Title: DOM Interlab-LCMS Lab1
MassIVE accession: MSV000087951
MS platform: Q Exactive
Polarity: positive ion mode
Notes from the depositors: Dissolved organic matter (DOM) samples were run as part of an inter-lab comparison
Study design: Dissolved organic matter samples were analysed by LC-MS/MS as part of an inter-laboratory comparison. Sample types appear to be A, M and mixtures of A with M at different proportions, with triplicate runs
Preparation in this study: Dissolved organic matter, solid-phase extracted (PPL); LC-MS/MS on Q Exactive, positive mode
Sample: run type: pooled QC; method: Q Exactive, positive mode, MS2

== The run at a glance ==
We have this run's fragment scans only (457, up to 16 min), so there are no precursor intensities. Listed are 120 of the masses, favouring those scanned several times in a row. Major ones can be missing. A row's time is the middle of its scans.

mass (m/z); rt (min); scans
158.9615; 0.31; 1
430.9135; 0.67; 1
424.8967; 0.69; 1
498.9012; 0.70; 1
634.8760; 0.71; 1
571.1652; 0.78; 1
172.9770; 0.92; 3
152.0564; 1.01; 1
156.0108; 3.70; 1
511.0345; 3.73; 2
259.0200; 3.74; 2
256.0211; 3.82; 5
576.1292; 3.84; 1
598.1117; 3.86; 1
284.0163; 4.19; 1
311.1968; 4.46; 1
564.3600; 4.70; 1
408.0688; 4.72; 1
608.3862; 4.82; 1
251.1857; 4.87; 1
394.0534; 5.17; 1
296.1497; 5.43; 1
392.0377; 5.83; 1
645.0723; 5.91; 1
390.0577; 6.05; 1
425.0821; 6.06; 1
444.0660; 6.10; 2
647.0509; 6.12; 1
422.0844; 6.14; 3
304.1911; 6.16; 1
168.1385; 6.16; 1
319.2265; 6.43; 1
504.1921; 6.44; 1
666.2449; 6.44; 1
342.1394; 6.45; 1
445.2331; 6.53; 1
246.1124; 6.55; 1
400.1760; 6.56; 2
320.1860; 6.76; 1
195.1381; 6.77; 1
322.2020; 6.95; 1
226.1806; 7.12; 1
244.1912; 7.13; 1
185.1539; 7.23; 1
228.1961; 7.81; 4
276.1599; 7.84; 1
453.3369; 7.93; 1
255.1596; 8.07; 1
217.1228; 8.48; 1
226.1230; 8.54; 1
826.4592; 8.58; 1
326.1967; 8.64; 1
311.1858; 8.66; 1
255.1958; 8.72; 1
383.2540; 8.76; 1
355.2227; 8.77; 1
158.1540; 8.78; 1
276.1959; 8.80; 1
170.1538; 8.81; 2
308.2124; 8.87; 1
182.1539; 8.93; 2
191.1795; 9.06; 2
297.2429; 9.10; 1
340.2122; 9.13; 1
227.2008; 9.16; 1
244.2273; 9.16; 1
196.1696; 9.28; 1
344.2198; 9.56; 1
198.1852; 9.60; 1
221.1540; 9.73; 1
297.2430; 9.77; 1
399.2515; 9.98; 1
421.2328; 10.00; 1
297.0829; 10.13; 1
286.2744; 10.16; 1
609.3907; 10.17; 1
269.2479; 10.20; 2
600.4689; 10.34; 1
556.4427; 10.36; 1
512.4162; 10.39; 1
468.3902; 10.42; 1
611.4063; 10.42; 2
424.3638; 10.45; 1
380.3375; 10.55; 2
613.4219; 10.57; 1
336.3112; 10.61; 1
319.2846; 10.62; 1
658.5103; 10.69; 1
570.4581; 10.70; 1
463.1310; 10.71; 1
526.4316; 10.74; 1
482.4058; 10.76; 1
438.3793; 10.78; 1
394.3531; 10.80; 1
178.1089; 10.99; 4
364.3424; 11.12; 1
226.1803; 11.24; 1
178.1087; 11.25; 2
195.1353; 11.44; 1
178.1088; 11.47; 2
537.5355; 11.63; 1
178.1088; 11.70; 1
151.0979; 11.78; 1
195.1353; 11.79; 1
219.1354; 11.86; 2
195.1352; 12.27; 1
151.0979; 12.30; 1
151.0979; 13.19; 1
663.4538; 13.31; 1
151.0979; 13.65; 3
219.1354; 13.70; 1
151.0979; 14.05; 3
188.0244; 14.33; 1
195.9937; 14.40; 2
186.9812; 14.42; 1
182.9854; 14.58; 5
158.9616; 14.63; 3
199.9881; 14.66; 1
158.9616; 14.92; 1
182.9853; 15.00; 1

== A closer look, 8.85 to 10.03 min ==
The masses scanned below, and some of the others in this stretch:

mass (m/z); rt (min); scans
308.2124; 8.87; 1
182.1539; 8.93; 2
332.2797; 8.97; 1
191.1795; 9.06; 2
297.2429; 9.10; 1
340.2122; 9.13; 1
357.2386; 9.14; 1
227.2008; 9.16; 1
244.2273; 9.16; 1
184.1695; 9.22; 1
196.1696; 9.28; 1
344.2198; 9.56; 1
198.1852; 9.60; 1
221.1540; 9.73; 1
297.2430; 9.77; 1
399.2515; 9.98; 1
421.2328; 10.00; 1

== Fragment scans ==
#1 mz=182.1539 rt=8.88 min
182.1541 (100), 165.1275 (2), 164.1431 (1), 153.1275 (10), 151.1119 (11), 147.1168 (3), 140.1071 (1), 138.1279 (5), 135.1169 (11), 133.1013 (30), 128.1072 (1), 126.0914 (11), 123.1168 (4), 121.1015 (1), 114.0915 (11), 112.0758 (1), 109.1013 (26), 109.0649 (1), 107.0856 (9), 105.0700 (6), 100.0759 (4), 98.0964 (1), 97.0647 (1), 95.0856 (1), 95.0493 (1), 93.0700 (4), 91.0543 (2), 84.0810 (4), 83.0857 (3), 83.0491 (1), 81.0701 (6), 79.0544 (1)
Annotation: Likely formula C11H19NO ([M+H]+, ion C11H20NO+).
Assigned peaks: 81.0701: C6H9+ | 83.0857: C6H11+ loss of C5H9NO | 84.0810: C5H10N+ loss of C6H10O | 91.0543: C7H7+ | 93.0700: C7H9+ loss of C4H11NO | 100.0759: C5H10NO+ loss of C6H10 | 105.0700: C8H9+ | 107.0856: C8H11+ loss of C3H9NO | 109.1013: C8H13+ loss of C3H7NO | 114.0915: C6H12NO+ loss of C5H8 | 123.1168: C9H15+ loss of C2H5NO | 126.0914: C7H12NO+ loss of C4H8 | 133.1013: C10H13+ | 135.1169: C10H15+ loss of CH5NO | 138.1279: C9H16N+ loss of C2H4O | 147.1168: C11H15+ loss of H2O + NH3 | 151.1119: C10H15O+ loss of CH5N | 153.1275: C10H17O+ loss of CH3N | 165.1275: C11H17O+ loss of NH3 | 182.1541: precursor

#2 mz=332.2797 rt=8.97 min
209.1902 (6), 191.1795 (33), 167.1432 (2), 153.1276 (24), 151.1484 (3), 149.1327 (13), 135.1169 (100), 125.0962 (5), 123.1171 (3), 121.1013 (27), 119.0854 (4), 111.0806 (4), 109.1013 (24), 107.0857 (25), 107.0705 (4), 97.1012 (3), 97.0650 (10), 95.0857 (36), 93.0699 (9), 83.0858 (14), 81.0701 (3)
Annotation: Likely formula C18H34O4 ([M+NH4]+, ion C18H38NO4+).
Assigned peaks: 83.0858: C6H11+ | 93.0699: C7H9+ | 95.0857: C7H11+ | 97.0650: C6H9O+ | 107.0857: C8H11+ | 109.1013: C8H13+ | 119.0854: C9H11+ | 121.1013: C9H13+ | 125.0962: C8H13O+ | 135.1169: C10H15+ | 149.1327: C11H17+ | 153.1276: C10H17O+
Candidates for C18H34O4 [M+NH4]+, with the chance of each: CC(C)CC(C)(C#CC(C)(CC(C)C)OCCO)OCCO (0.29) | none of these (0.71)

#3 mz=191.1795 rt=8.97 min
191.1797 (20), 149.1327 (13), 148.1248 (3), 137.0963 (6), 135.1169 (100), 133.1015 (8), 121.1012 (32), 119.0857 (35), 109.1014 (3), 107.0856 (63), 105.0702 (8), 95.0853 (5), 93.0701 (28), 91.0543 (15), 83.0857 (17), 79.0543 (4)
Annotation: The ion is C14H23+. Possibly formed in the source.
Assigned peaks: 83.0857: C6H11+ | 91.0543: C7H7+ | 93.0701: C7H9+ loss of C7H14 | 95.0853: C7H11+ loss of C7H12 | 105.0702: C8H9+ loss of C6H14 | 107.0856: C8H11+ loss of C6H12 | 119.0857: C9H11+ loss of C5H12 | 121.1012: C9H13+ loss of C5H10 | 133.1015: C10H13+ loss of C4H10 | 135.1169: C10H15+ loss of C4H8 | 149.1327: C11H17+ loss of C3H6 | 191.1797: precursor

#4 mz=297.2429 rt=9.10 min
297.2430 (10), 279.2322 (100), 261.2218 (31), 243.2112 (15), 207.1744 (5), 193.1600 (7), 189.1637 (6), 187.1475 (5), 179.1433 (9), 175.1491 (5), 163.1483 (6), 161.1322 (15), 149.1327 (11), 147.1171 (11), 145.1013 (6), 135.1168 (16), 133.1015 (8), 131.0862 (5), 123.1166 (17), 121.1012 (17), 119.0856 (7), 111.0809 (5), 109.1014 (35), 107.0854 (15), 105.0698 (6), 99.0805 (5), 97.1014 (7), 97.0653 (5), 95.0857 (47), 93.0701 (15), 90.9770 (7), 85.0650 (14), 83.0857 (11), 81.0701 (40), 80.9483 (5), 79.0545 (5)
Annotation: The ion is C18H33O3+.
Assigned peaks: 79.0545: C6H7+ | 81.0701: C6H9+ | 83.0857: C6H11+ | 85.0650: C5H9O+ | 93.0701: C7H9+ | 95.0857: C7H11+ | 97.0653: C6H9O+ | 97.1014: C7H13+ | 99.0805: C6H11O+ | 105.0698: C8H9+ | 107.0854: C8H11+ | 109.1014: C8H13+ | 111.0809: C7H11O+ | 119.0856: C9H11+ | 121.1012: C9H13+ | 123.1166: C9H15+ | 131.0862: C10H11+ | 133.1015: C10H13+ | 135.1168: C10H15+ | 145.1013: C11H13+ | 147.1171: C11H15+ | 149.1327: C11H17+ | 161.1322: C12H17+ | 163.1483: C12H19+ | 179.1433: C12H19O+ | 193.1600: C13H21O+ | 207.1744: C14H23O+ loss of C4H10O2 | 243.2112: C18H27+ loss of 3 H2O | 261.2218: C18H29O+ loss of 2 H2O | 279.2322: C18H31O2+ loss of H2O | 297.2430: precursor

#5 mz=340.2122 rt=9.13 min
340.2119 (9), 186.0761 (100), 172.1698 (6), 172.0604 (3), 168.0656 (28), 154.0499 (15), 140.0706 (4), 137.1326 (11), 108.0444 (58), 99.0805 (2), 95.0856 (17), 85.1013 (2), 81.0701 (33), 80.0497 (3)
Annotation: Likely formula C18H29NO5 ([M+H]+, ion C18H30NO5+).
Assigned peaks: 81.0701: C6H9+ | 95.0856: C7H11+ | 108.0444: C6H6NO+ | 137.1326: C10H17+ | 154.0499: C7H8NO3+ | 168.0656: C8H10NO3+ | 172.1698: C10H22NO+ | 186.0761: C8H12NO4+ | 340.2119: precursor

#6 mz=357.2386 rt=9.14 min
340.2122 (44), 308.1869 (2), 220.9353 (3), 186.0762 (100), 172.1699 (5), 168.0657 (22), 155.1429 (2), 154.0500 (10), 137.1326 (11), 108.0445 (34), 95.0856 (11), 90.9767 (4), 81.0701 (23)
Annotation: Elutes with scan 5, and together they fit one molecule, C18H29NO5, as [M+H]+ there and [M+NH4]+ here. That would make the ion C18H33N2O5+.
Assigned peaks: 81.0701: C6H9+ | 95.0856: C7H11+ | 108.0445: C6H6NO+ | 137.1326: C10H17+ | 154.0500: C7H8NO3+ | 168.0657: C8H10NO3+ | 172.1699: C10H22NO+ | 186.0762: C8H12NO4+ | 340.2122: C18H30NO5+ loss of NH3

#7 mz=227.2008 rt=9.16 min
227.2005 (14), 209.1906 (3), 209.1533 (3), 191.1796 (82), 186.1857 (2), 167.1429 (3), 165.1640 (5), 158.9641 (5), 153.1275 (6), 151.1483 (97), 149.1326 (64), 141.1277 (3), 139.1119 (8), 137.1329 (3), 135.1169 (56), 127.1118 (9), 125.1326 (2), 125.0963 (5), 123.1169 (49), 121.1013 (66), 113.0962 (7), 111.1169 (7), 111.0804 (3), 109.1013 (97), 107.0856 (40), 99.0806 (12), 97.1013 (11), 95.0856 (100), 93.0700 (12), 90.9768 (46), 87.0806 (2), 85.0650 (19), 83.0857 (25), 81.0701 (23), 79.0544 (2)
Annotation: Likely formula C14H26O2 ([M+H]+, ion C14H27O2+).
Assigned peaks: 81.0701: C6H9+ | 83.0857: C6H11+ | 85.0650: C5H9O+ | 93.0700: C7H9+ | 95.0856: C7H11+ | 97.1013: C7H13+ | 99.0806: C6H11O+ | 107.0856: C8H11+ | 109.1013: C8H13+ | 111.1169: C8H15+ | 113.0962: C7H13O+ | 121.1013: C9H13+ | 123.1169: C9H15+ | 125.0963: C8H13O+ | 127.1118: C8H15O+ | 139.1119: C9H15O+ loss of C5H12O | 149.1326: C11H17+ | 151.1483: C11H19+ loss of C3H8O2 | 153.1275: C10H17O+ loss of C4H10O | 165.1640: C12H21+ loss of C2H6O2 | 191.1796: C14H23+ loss of 2 H2O | 227.2005: precursor

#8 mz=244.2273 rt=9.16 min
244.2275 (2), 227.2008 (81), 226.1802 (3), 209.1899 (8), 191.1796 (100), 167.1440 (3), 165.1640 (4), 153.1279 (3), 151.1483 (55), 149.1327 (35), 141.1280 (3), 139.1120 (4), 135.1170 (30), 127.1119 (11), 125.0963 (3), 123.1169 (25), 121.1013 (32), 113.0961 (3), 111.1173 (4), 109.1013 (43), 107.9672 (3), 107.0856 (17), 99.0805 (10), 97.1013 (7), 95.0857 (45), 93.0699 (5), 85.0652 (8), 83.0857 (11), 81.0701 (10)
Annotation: Appears at about the same time as scan 7, and together they fit one molecule, C14H26O2, as [M+H]+ there and [M+NH4]+ here. The ion is then C14H30NO2+.
Assigned peaks: 81.0701: C6H9+ | 83.0857: C6H11+ | 85.0652: C5H9O+ | 93.0699: C7H9+ | 95.0857: C7H11+ | 97.1013: C7H13+ | 99.0805: C6H11O+ | 107.0856: C8H11+ | 109.1013: C8H13+ | 121.1013: C9H13+ | 123.1169: C9H15+ | 127.1119: C8H15O+ | 149.1327: C11H17+ | 151.1483: C11H19+ | 191.1796: C14H23+ loss of 2 H2O + NH3 | 209.1899: C14H25O+ loss of H2O + NH3 | 227.2008: C14H27O2+ loss of NH3 | 244.2275: precursor

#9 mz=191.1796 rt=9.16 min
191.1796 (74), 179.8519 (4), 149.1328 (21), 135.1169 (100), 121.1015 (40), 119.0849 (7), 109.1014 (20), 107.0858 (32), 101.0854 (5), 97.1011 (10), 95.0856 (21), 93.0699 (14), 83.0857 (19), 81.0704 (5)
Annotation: The ion is C14H23+.
Assigned peaks: 81.0704: C6H9+ | 83.0857: C6H11+ | 93.0699: C7H9+ loss of C7H14 | 95.0856: C7H11+ loss of C7H12 | 97.1011: C7H13+ loss of C7H10 | 107.0858: C8H11+ loss of C6H12 | 109.1014: C8H13+ loss of C6H10 | 119.0849: C9H11+ loss of C5H12 | 121.1015: C9H13+ loss of C5H10 | 135.1169: C10H15+ loss of C4H8 | 149.1328: C11H17+ loss of C3H6 | 191.1796: precursor

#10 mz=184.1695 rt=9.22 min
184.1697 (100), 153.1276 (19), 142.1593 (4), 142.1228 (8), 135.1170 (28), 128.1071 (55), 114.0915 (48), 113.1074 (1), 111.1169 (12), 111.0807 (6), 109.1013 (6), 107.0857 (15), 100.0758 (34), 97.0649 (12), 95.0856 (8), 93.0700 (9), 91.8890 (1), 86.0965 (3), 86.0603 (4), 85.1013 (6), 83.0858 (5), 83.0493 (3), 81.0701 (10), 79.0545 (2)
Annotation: Likely the lipid FA 10:1 amide of methylamine (C11H21NO, [M+H]+).
Assigned peaks: 79.0545: C6H7+ | 81.0701: C6H9+ | 83.0493: C5H7O+ | 83.0858: C6H11+ | 85.1013: C6H13+ loss of C5H9NO | 86.0603: C4H8NO+ loss of C7H14 | 86.0965: C5H12N+ loss of C6H10O | 93.0700: C7H9+ | 95.0856: C7H11+ loss of C4H11NO | 97.0649: C6H9O+ loss of C5H13N | 100.0758: C5H10NO+ loss of C6H12 | 107.0857: C8H11+ | 109.1013: C8H13+ loss of C3H9NO | 111.0807: C7H11O+ loss of C4H11N | 111.1169: C8H15+ loss of C3H7NO | 114.0915: C6H12NO+ loss of C5H10 | 128.1071: C7H14NO+ loss of C4H8 | 135.1170: C10H15+ | 142.1228: C8H16NO+ loss of C3H6 | 142.1593: C9H20N+ loss of C2H2O | 153.1276: C10H17O+ loss of CH5N | 184.1697: precursor

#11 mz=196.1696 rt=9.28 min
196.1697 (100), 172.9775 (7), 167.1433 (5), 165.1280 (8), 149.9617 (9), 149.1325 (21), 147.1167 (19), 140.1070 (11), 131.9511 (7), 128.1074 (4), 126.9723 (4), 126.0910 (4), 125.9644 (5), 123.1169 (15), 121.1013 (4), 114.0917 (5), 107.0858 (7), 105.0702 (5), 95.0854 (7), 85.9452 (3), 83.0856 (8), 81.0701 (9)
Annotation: Ion formula probably C12H22NO+.
Assigned peaks: 81.0701: C6H9+ | 83.0856: C6H11+ | 95.0854: C7H11+ | 105.0702: C8H9+ | 107.0858: C8H11+ loss of C4H11NO | 114.0917: C6H12NO+ loss of C6H10 | 121.1013: C9H13+ loss of C3H9NO | 123.1169: C9H15+ loss of C3H7NO | 126.0910: C7H12NO+ loss of C5H10 | 128.1074: C7H14NO+ loss of C5H8 | 140.1070: C8H14NO+ loss of C4H8 | 147.1167: C11H15+ | 149.1325: C11H17+ loss of CH5NO | 165.1280: C11H17O+ loss of CH5N | 167.1433: C11H19O+ loss of CH3N | 196.1697: precursor

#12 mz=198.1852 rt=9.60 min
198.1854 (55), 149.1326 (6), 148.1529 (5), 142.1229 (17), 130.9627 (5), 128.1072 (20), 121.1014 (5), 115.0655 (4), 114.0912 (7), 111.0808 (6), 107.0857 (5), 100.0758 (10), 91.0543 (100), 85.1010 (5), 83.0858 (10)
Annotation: Likely formula C12H23NO ([M+H]+, ion C12H24NO+).
Assigned peaks: 83.0858: C6H11+ | 85.1010: C6H13+ | 91.0543: C7H7+ | 100.0758: C5H10NO+ loss of C7H14 | 107.0857: C8H11+ | 111.0808: C7H11O+ loss of C5H13N | 114.0912: C6H12NO+ loss of C6H12 | 121.1014: C9H13+ | 128.1072: C7H14NO+ loss of C5H10 | 142.1229: C8H16NO+ loss of C4H8 | 149.1326: C11H17+ | 198.1854: precursor

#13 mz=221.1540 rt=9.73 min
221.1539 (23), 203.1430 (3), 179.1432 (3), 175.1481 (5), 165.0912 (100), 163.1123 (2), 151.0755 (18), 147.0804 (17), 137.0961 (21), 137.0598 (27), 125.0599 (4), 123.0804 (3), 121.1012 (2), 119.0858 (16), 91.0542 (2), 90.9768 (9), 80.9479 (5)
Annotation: The ion is C14H21O2+.
Assigned peaks: 119.0858: C9H11+ | 137.0598: C8H9O2+ loss of C6H12 | 137.0961: C9H13O+ loss of C5H8O | 147.0804: C10H11O+ loss of C4H10O | 151.0755: C9H11O2+ loss of C5H10 | 165.0912: C10H13O2+ loss of C4H8 | 175.1481: C13H19+ loss of CH2O2 | 221.1539: precursor

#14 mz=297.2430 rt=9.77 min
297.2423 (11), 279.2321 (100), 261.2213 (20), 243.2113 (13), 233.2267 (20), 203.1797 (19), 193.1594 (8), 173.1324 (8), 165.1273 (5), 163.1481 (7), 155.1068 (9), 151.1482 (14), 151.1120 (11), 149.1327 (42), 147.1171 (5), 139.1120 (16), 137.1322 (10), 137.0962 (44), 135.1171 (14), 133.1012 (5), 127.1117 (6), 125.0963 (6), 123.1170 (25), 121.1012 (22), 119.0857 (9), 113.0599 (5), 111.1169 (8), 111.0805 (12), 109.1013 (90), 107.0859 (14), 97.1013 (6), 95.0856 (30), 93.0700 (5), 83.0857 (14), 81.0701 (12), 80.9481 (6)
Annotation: Likely formula C18H32O3 ([M+H]+, ion C18H33O3+).
Assigned peaks: 81.0701: C6H9+ | 83.0857: C6H11+ | 93.0700: C7H9+ | 95.0856: C7H11+ | 97.1013: C7H13+ | 107.0859: C8H11+ | 109.1013: C8H13+ | 111.0805: C7H11O+ | 111.1169: C8H15+ | 113.0599: C6H9O2+ | 119.0857: C9H11+ | 121.1012: C9H13+ | 123.1170: C9H15+ | 125.0963: C8H13O+ | 127.1117: C8H15O+ | 133.1012: C10H13+ | 135.1171: C10H15+ | 137.0962: C9H13O+ | 137.1322: C10H17+ | 139.1120: C9H15O+ | 147.1171: C11H15+ | 149.1327: C11H17+ | 151.1120: C10H15O+ | 151.1482: C11H19+ | 155.1068: C9H15O2+ | 163.1481: C12H19+ | 165.1273: C11H17O+ | 193.1594: C13H21O+ | 203.1797: C15H23+ | 233.2267: C17H29+ loss of CH2O2 + H2O | 243.2113: C18H27+ loss of 3 H2O | 261.2213: C18H29O+ loss of 2 H2O | 279.2321: C18H31O2+ loss of H2O | 297.2423: precursor

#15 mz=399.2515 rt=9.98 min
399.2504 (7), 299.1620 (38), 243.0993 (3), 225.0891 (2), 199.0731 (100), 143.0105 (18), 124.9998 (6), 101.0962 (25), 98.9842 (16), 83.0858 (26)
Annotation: [M+H]+, C18H39O7P, CCCCOCCOP(=O)(OCCOCCCC)OCCOCCCC, Tri(butoxyethyl)phosphate [level 2].
Assigned peaks: 83.0858: C6H11+ | 98.9842: H4O4P+ | 101.0962: C6H13O+ from *CCOCCCC | 124.9998: C2H6O4P+ | 143.0105: C2H8O5P+ | 199.0731: C6H16O5P+ | 225.0891: C8H18O5P+ | 243.0993: C8H20O6P+ | 299.1620: C12H28O6P+ from *OP(=O)(OCCOCCCC)OCCOCCCC | 399.2504: precursor

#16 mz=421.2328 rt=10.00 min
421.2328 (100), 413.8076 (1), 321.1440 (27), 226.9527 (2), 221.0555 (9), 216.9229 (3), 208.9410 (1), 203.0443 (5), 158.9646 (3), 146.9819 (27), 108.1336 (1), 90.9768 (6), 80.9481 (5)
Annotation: Elutes with scan 15, and together they fit one molecule, C18H39O7P, as [M+H]+ there and [M+Na]+ here. The ion is then C18H39NaO7P+.
Assigned peaks: 146.9819: C2H5NaO4P+ | 203.0443: C6H13NaO4P+ | 221.0555: C6H15NaO5P+ | 321.1440: C12H27NaO6P+ | 421.2328: precursor
Candidates for C18H39O7P [M+Na]+, with the chance of each: Tri(butoxyethyl)phosphate, CCCCOCCOP(=O)(OCCOCCCC)OCCOCCCC (0.17) | none of these (0.83)

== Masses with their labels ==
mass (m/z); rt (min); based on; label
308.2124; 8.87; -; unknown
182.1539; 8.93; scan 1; probably C11H19NO [M+H]+
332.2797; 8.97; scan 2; probably C18H34O4 [M+NH4]+
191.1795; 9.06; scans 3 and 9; C14H23+
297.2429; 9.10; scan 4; C18H33O3+
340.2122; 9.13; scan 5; probably C18H29NO5 [M+H]+
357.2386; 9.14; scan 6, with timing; probably [M+NH4]+ of the molecule that gives 340.2122 (C18H29NO5)
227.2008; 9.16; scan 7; probably C14H26O2 [M+H]+
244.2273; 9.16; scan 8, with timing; probably [M+NH4]+ of the molecule that gives 227.2008 (C14H26O2)
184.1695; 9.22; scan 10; likely FA 10:1 amide of methylamine, C11H21NO [M+H]+
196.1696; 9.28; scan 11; tentatively C12H22NO+
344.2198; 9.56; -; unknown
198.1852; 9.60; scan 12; probably C12H23NO [M+H]+
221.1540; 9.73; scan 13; C14H21O2+
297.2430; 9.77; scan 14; probably C18H32O3 [M+H]+
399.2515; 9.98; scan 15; putatively Tri(butoxyethyl)phosphate, C18H39O7P [M+H]+, usually a lab contaminant
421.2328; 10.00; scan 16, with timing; probably [M+Na]+ of the molecule that gives 399.2515 (putatively Tri(butoxyethyl)phosphate), usually a lab contaminant

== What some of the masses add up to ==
- At 9.13 min, 2 masses probably come from one molecule, C18H29NO5: 340.2122 [M+H]+ and 357.2386 [M+NH4]+.
- At 9.16 min, 2 masses probably come from one molecule, C14H26O2: 227.2008 [M+H]+ and 244.2273 [M+NH4]+.
- At 9.98 min, 2 masses probably come from one molecule, putatively Tri(butoxyethyl)phosphate (C18H39O7P), usually a lab contaminant: 399.2515 [M+H]+ and 421.2328 [M+Na]+.